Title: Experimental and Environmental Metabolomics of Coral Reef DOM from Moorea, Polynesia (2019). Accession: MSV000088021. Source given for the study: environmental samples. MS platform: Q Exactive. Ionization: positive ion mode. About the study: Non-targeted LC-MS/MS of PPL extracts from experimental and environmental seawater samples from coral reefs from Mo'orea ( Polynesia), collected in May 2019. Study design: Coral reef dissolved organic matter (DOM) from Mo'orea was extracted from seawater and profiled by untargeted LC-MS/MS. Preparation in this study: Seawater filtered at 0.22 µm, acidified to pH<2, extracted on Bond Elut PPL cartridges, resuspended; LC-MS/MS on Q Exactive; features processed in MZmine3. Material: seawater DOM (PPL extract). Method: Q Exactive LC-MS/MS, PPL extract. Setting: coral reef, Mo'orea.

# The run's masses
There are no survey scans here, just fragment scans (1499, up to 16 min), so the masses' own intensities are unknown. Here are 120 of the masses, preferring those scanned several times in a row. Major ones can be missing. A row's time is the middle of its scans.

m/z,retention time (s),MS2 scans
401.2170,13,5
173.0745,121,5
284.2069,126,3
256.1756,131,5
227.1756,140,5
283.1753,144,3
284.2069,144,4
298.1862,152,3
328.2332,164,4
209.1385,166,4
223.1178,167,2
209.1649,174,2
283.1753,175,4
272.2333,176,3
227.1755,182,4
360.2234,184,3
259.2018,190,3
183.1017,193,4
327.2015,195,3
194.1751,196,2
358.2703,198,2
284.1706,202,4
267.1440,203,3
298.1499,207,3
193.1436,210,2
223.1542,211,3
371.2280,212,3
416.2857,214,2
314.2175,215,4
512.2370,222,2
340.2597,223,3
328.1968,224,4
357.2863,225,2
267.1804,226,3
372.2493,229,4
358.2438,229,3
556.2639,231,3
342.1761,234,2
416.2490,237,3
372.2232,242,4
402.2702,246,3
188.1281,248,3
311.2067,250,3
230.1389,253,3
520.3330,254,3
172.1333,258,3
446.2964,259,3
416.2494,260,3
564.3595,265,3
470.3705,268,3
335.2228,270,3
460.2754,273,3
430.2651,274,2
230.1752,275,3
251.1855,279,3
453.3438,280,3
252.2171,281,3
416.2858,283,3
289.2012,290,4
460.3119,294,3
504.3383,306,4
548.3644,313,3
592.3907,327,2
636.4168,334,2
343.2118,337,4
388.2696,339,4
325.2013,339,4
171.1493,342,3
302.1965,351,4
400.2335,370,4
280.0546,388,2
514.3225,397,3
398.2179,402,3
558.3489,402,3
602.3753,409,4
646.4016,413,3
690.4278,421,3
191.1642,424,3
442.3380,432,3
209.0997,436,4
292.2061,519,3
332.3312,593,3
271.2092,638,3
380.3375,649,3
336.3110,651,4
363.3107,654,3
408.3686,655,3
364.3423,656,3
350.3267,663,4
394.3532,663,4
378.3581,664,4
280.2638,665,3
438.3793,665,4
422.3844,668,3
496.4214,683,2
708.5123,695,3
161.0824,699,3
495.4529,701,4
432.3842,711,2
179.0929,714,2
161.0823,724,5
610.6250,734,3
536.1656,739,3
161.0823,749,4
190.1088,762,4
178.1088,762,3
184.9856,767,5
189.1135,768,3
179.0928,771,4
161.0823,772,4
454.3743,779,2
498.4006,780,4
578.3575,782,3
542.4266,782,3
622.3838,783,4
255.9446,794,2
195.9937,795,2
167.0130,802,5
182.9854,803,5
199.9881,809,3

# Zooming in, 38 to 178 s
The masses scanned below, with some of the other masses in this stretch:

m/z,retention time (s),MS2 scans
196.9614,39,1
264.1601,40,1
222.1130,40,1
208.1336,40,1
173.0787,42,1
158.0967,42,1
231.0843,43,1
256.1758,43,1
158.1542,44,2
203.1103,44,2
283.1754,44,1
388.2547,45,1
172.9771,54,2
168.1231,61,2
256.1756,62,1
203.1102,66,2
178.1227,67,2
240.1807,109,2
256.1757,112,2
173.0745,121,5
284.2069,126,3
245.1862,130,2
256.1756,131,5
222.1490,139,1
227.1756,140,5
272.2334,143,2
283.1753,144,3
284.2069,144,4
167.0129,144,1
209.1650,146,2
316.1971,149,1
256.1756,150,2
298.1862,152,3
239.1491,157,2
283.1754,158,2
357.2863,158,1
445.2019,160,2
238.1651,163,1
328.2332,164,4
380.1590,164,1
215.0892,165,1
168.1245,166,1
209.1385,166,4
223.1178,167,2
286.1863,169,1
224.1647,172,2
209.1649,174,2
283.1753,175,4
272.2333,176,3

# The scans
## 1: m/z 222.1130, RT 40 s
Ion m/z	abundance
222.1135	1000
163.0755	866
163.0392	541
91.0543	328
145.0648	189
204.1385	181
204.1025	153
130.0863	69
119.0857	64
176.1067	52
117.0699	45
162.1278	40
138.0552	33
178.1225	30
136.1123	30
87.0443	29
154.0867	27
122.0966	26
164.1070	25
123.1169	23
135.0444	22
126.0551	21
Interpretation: Best ion formula, uncertain: C12H16NO3+. The call may need more than this one scan. (p = 0.81).
Peaks:
- 91.0543 C7H7+
- 117.0699 C9H9+
- 119.0857 C9H11+
- 130.0863 C6H12NO2+ (C6H4O lost)
- 145.0648 C10H9O+ (C2H7NO2 lost)
- 163.0392 C9H7O3+ (C3H9N lost)
- 163.0755 C10H11O2+ (C2H5NO lost)
- 176.1067 C11H14NO+ (CH2O2 lost)
- 204.1025 C12H14NO2+ (H2O lost)
- 222.1135 C12H16NO3+ precursor

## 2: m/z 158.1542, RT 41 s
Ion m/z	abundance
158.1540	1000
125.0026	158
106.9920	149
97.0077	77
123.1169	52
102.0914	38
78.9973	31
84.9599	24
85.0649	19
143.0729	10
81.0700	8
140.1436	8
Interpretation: Ion formula C9H20NO+; adduct and structure open. A better scan would help confirm this.

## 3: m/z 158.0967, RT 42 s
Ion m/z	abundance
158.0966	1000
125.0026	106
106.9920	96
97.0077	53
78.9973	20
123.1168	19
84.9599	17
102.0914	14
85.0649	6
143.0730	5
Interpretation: Best ion formula, uncertain: C11H12N+. The call may need more than this one scan.

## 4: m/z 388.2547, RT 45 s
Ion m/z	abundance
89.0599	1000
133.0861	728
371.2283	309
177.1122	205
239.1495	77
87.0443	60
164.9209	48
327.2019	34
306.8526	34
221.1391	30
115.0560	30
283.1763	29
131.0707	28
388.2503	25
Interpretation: [M+NH4]+ of C16H34O9, probably Octaethylene glycol, OCCOCCOCCOCCOCCOCCOCCOCCO. (p = 0.90). Class: Organooxygen compounds.
Structure candidates for C16H34O9 [M+NH4]+, most likely first:
- Octaethylene glycol, OCCOCCOCCOCCOCCOCCOCCOCCO, p=0.90
- not listed, p=0.10
Peaks:
- 87.0443 C4H7O2+
- 89.0599 C4H9O2+ from *CCOCCO
- 133.0861 C6H13O3+ from *CCOCCOCCO
- 177.1122 C8H17O4+ from *CCOCCOCCOCCO
- 239.1495 C10H23O6+ from *OCCOCCOCCOCCOCCO
- 371.2283 C16H35O9+ (NH3 lost)
- 388.2503 C16H38NO9+ precursor

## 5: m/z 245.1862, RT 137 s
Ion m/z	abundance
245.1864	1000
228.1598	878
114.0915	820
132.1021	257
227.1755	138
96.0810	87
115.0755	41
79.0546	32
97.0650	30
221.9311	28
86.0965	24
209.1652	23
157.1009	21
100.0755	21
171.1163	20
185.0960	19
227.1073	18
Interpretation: [M+H]+ of C12H24N2O3, probably N-(6-aminohexanoyl)-6-aminohexanoic acid, NCCCCCC(=O)NCCCCCC(=O)O. (p = 0.73).
Structure candidates for C12H24N2O3 [M+H]+, most likely first:
- N-(6-aminohexanoyl)-6-aminohexanoic acid, NCCCCCC(=O)NCCCCCC(=O)O, p=0.73
- not listed, p=0.27
Peaks:
- 96.0810 C6H10N+
- 114.0915 C6H12NO+ from *C(=O)CCCCCN
- 115.0755 C6H11O2+ from *CCCCCC(=O)O
- 132.1021 C6H14NO2+ from *NCCCCCC(=O)O
- 227.1755 C12H23N2O2+ (H2O lost)
- 228.1598 C12H22NO3+ (NH3 lost)
- 245.1864 C12H25N2O3+ precursor

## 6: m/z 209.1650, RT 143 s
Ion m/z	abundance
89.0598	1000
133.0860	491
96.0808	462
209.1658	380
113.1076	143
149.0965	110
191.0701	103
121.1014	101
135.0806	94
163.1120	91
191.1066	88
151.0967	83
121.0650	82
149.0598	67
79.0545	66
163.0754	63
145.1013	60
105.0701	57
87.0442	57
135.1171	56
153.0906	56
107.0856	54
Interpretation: Best ion formula, uncertain: C12H21N2O+. A better scan would help confirm this. Much of the strong signal is not assigned to this ion.

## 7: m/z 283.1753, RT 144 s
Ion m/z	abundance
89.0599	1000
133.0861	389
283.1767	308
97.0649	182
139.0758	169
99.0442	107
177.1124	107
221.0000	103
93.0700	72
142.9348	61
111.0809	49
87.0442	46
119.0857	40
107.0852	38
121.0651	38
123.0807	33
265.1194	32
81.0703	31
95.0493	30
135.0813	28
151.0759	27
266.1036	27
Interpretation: [M+H]+ of C12H26O7, probably Hexaethylene glycol, OCCOCCOCCOCCOCCOCCO. (p = 0.79).
Structure candidates for C12H26O7 [M+H]+, most likely first:
- Hexaethylene glycol, OCCOCCOCCOCCOCCOCCO, p=0.79
- not listed, p=0.21
Peaks:
- 87.0442 C4H7O2+
- 89.0599 C4H9O2+ from *CCOCCO
- 93.0700 C7H9+
- 97.0649 C6H9O+
- 99.0442 C5H7O2+
- 111.0809 C7H11O+
- 119.0857 C9H11+
- 133.0861 C6H13O3+ from *CCOCCOCCO
- 139.0758 C8H11O2+
- 177.1124 C8H17O4+ from *CCOCCOCCOCCO
- 283.1767 C12H27O7+ precursor

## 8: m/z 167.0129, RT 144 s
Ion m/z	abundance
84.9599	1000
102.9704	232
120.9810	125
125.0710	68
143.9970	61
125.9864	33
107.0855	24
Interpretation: Likely inorganic or metal-containing ion. (p = 0.80)

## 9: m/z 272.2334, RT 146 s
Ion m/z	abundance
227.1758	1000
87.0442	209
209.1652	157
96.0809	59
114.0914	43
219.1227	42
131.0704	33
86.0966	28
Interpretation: Best ion formula, uncertain: C14H30N3O2+. A better scan would help confirm this. (p = 0.73).
Peaks:
- 87.0442 C4H7O2+
- 96.0809 C6H10N+
- 114.0914 C6H12NO+
- 209.1652 C12H21N2O+
- 227.1758 C12H23N2O2+ (C2H7N lost)

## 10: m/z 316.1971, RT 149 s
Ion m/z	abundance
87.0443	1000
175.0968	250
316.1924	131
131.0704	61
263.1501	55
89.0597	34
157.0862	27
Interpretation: Best ion formula, uncertain: C12H30NO8+. (p = 0.66).
Peaks:
- 87.0443 C4H7O2+
- 131.0704 C6H11O3+
- 263.1501 C12H23O6+ (2 H2O + NH3 lost)

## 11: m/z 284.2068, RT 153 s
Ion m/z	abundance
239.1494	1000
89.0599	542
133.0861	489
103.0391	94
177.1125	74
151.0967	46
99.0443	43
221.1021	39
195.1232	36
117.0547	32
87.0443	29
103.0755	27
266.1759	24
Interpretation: [M+NH4]+ of C12H26O6; best candidate, uncertain: 3,6,9,12,15-Pentaoxaheptadecan-1-ol, CCOCCOCCOCCOCCOCCO. (p = 0.54). Class: Organooxygen compounds.
Structure candidates for C12H26O6 [M+NH4]+, most likely first:
- 3,6,9,12,15-Pentaoxaheptadecan-1-ol, CCOCCOCCOCCOCCOCCO, p=0.54
- not listed, p=0.46
Peaks:
- 89.0599 C4H9O2+
- 99.0443 C5H7O2+
- 103.0391 C4H7O3+
- 133.0861 C6H13O3+
- 151.0967 C6H15O4+
- 239.1494 C10H23O6+ (C2H7N lost)

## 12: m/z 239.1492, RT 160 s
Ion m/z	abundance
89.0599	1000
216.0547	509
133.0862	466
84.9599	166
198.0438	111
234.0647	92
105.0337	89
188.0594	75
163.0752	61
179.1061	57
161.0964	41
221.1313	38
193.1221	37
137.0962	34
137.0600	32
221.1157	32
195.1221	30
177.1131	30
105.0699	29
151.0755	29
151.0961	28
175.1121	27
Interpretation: [M+H]+ of C10H22O6; best candidate, uncertain: pentaethylene glycol, OCCOCCOCCOCCOCCO. (p = 0.63). Class: Organooxygen compounds.
Structure candidates for C10H22O6 [M+H]+, most likely first:
- pentaethylene glycol, OCCOCCOCCOCCOCCO, p=0.63
- not listed, p=0.37
Peaks:
- 89.0599 C4H9O2+
- 105.0337 C7H5O+
- 133.0862 C6H13O3+

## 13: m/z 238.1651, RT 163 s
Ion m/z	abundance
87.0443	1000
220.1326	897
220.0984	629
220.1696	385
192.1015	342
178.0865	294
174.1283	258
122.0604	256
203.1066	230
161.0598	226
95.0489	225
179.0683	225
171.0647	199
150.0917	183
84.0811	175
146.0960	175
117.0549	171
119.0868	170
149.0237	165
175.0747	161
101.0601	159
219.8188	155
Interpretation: Best ion formula, uncertain: C10H24NO5+. This ion alone may not settle the call.

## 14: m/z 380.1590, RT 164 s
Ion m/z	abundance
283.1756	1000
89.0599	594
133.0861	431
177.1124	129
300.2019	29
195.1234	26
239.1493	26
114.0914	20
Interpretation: [M+NH4]+ of C12H26O10S; best candidate, uncertain: O=S(=O)(O)OCCOCCOCCOCCOCCOCCO. (p = 0.51). Class: Organic sulfuric acids and derivatives.
Structure candidates for C12H26O10S [M+NH4]+, most likely first:
- O=S(=O)(O)OCCOCCOCCOCCOCCOCCO, p=0.51
- not listed, p=0.49
Peaks:
- 89.0599 C4H9O2+
- 133.0861 C6H13O3+
- 177.1124 C8H17O4+
- 283.1756 C12H27O7+ (H3NO3S lost)

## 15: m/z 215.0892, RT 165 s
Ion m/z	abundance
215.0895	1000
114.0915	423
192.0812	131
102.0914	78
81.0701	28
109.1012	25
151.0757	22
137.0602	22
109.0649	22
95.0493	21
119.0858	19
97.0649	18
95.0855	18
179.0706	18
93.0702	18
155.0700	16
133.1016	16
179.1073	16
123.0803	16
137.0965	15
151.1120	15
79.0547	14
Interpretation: Best ion formula, uncertain: C8H16NaO5+. The call may need more than this one scan.

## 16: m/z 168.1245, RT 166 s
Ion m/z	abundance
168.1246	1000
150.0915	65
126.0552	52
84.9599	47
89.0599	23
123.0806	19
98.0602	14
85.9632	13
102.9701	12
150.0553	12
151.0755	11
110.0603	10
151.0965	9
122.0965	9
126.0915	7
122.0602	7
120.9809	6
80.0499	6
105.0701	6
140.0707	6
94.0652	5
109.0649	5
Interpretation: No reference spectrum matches. Formula: undetermined. By mass alone: 126.0915 C7H12NO+, 123.0806 C8H11O+, 122.0965 C8H12N+, 110.0603 C6H8NO+, 109.0649 C7H9O+, 98.0602 C5H8NO+, 94.0652 C6H8N+.

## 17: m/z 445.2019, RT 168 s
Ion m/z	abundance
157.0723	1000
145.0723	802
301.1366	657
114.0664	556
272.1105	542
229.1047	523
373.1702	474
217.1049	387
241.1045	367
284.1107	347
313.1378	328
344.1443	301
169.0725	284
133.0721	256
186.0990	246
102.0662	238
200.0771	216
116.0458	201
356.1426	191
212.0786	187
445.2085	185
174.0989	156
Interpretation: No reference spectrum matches. Formula: undetermined. By mass alone: 169.0725 C6H9N4O2+, 114.0664 C4H8N3O+, 102.0662 C3H8N3O+.

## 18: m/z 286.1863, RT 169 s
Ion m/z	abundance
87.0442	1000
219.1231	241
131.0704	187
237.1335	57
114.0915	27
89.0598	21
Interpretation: Ion C11H28NO7+, likely [M+NH4]+ of C11H24O7; structure open. (p = 0.71).
Structure candidates for C11H24O7 [M+NH4]+, most likely first:
- COC(O)COCCOCCOCCOCCO, p=0.15
- not listed, p=0.85
Peaks:
- 87.0442 C4H7O2+
- 131.0704 C6H11O3+
- 219.1231 C10H19O5+
- 237.1335 C10H21O6+

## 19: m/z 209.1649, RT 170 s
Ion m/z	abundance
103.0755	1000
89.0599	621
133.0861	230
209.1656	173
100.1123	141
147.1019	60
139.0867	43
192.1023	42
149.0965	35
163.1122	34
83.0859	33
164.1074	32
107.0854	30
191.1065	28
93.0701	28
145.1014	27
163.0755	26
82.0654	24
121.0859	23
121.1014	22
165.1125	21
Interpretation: Ion formula C12H21N2O+; adduct and structure open. A better scan would help confirm this. Much of the strong signal is not assigned to this ion.

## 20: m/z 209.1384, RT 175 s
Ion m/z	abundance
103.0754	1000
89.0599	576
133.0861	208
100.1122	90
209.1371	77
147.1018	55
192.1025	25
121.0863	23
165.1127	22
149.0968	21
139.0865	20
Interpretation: [M+H]+ of C9H20O5, probably COCCOCCOCCOCCO. (p = 0.82). Class: Organooxygen compounds.
Structure candidates for C9H20O5 [M+H]+, most likely first:
- COCCOCCOCCOCCO, p=0.82
- not listed, p=0.18
Peaks:
- 89.0599 C4H9O2+
- 103.0754 C5H11O2+ from *CCOCCOC
- 133.0861 C6H13O3+ (C3H8O2 lost)
- 147.1018 C7H15O3+ from *CCOCCOCCOC
- 209.1371 C9H21O5+ precursor

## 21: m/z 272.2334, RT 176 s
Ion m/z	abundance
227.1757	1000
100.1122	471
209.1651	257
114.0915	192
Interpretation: Best ion formula, uncertain: C14H30N3O2+. A better scan would help confirm this. (p = 0.73).
Peaks:
- 100.1122 C6H14N+
- 114.0915 C6H12NO+
- 209.1651 C12H21N2O+
- 227.1757 C12H23N2O2+ (C2H7N lost)

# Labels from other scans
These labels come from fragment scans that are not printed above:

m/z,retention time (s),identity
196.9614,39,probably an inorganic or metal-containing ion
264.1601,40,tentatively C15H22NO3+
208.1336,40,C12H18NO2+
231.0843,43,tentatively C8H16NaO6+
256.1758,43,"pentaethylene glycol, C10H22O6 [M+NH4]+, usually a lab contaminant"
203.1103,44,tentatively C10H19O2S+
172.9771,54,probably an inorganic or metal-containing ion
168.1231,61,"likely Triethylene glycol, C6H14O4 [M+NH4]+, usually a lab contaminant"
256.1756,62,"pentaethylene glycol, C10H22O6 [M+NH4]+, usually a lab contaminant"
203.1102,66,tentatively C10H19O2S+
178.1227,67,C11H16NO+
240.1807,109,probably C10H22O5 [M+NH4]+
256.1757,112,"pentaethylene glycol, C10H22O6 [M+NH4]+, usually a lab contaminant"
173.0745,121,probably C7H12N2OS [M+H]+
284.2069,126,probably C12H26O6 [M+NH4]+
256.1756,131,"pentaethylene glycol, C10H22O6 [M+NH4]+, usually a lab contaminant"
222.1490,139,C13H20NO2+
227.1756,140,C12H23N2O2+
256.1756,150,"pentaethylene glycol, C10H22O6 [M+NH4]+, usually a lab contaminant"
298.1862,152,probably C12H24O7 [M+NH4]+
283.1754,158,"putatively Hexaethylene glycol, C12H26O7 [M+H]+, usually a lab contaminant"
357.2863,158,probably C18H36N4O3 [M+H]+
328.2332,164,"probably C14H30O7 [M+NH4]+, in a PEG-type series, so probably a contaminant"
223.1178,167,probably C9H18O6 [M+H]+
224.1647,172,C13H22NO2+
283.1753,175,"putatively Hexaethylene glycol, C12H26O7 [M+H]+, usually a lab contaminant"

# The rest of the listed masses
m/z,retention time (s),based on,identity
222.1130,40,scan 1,tentatively C12H16NO3+
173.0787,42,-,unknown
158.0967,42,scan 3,tentatively C11H12N+
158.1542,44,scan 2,probably C9H20NO+
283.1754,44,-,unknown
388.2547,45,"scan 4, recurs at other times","likely Octaethylene glycol, C16H34O9 [M+NH4]+, usually a lab contaminant (perhaps background, or a peak's tail)"
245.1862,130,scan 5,"likely N-(6-aminohexanoyl)-6-aminohexanoic acid, C12H24N2O3 [M+H]+, usually a lab contaminant"
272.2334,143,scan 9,tentatively C14H30N3O2+
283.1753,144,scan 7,"likely Hexaethylene glycol, C12H26O7 [M+H]+, usually a lab contaminant"
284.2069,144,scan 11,"tentatively 3,6,9,12,15-Pentaoxaheptadecan-1-ol, C12H26O6 [M+NH4]+, usually a lab contaminant"
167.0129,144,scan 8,probably an inorganic or metal-containing ion
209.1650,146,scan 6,tentatively C12H21N2O+ (the spectrum may be mixed)
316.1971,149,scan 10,tentatively C12H30NO8+
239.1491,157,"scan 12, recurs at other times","tentatively pentaethylene glycol, C10H22O6 [M+H]+, usually a lab contaminant (perhaps background, or a peak's tail)"
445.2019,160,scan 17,unknown
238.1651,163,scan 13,tentatively C10H24NO5+
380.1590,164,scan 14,"tentatively O=S(=O)(O)OCCOCCOCCOCCOCCOCCO, C12H26O10S [M+NH4]+, usually a lab contaminant"
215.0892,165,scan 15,tentatively C8H16NaO5+
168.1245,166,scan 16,unknown
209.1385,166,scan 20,"likely COCCOCCOCCOCCO, C9H20O5 [M+H]+, usually a lab contaminant"
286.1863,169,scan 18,probably C11H24O7 [M+NH4]+
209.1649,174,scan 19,probably C12H21N2O+ (the spectrum may be mixed)
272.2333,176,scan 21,tentatively C14H30N3O2+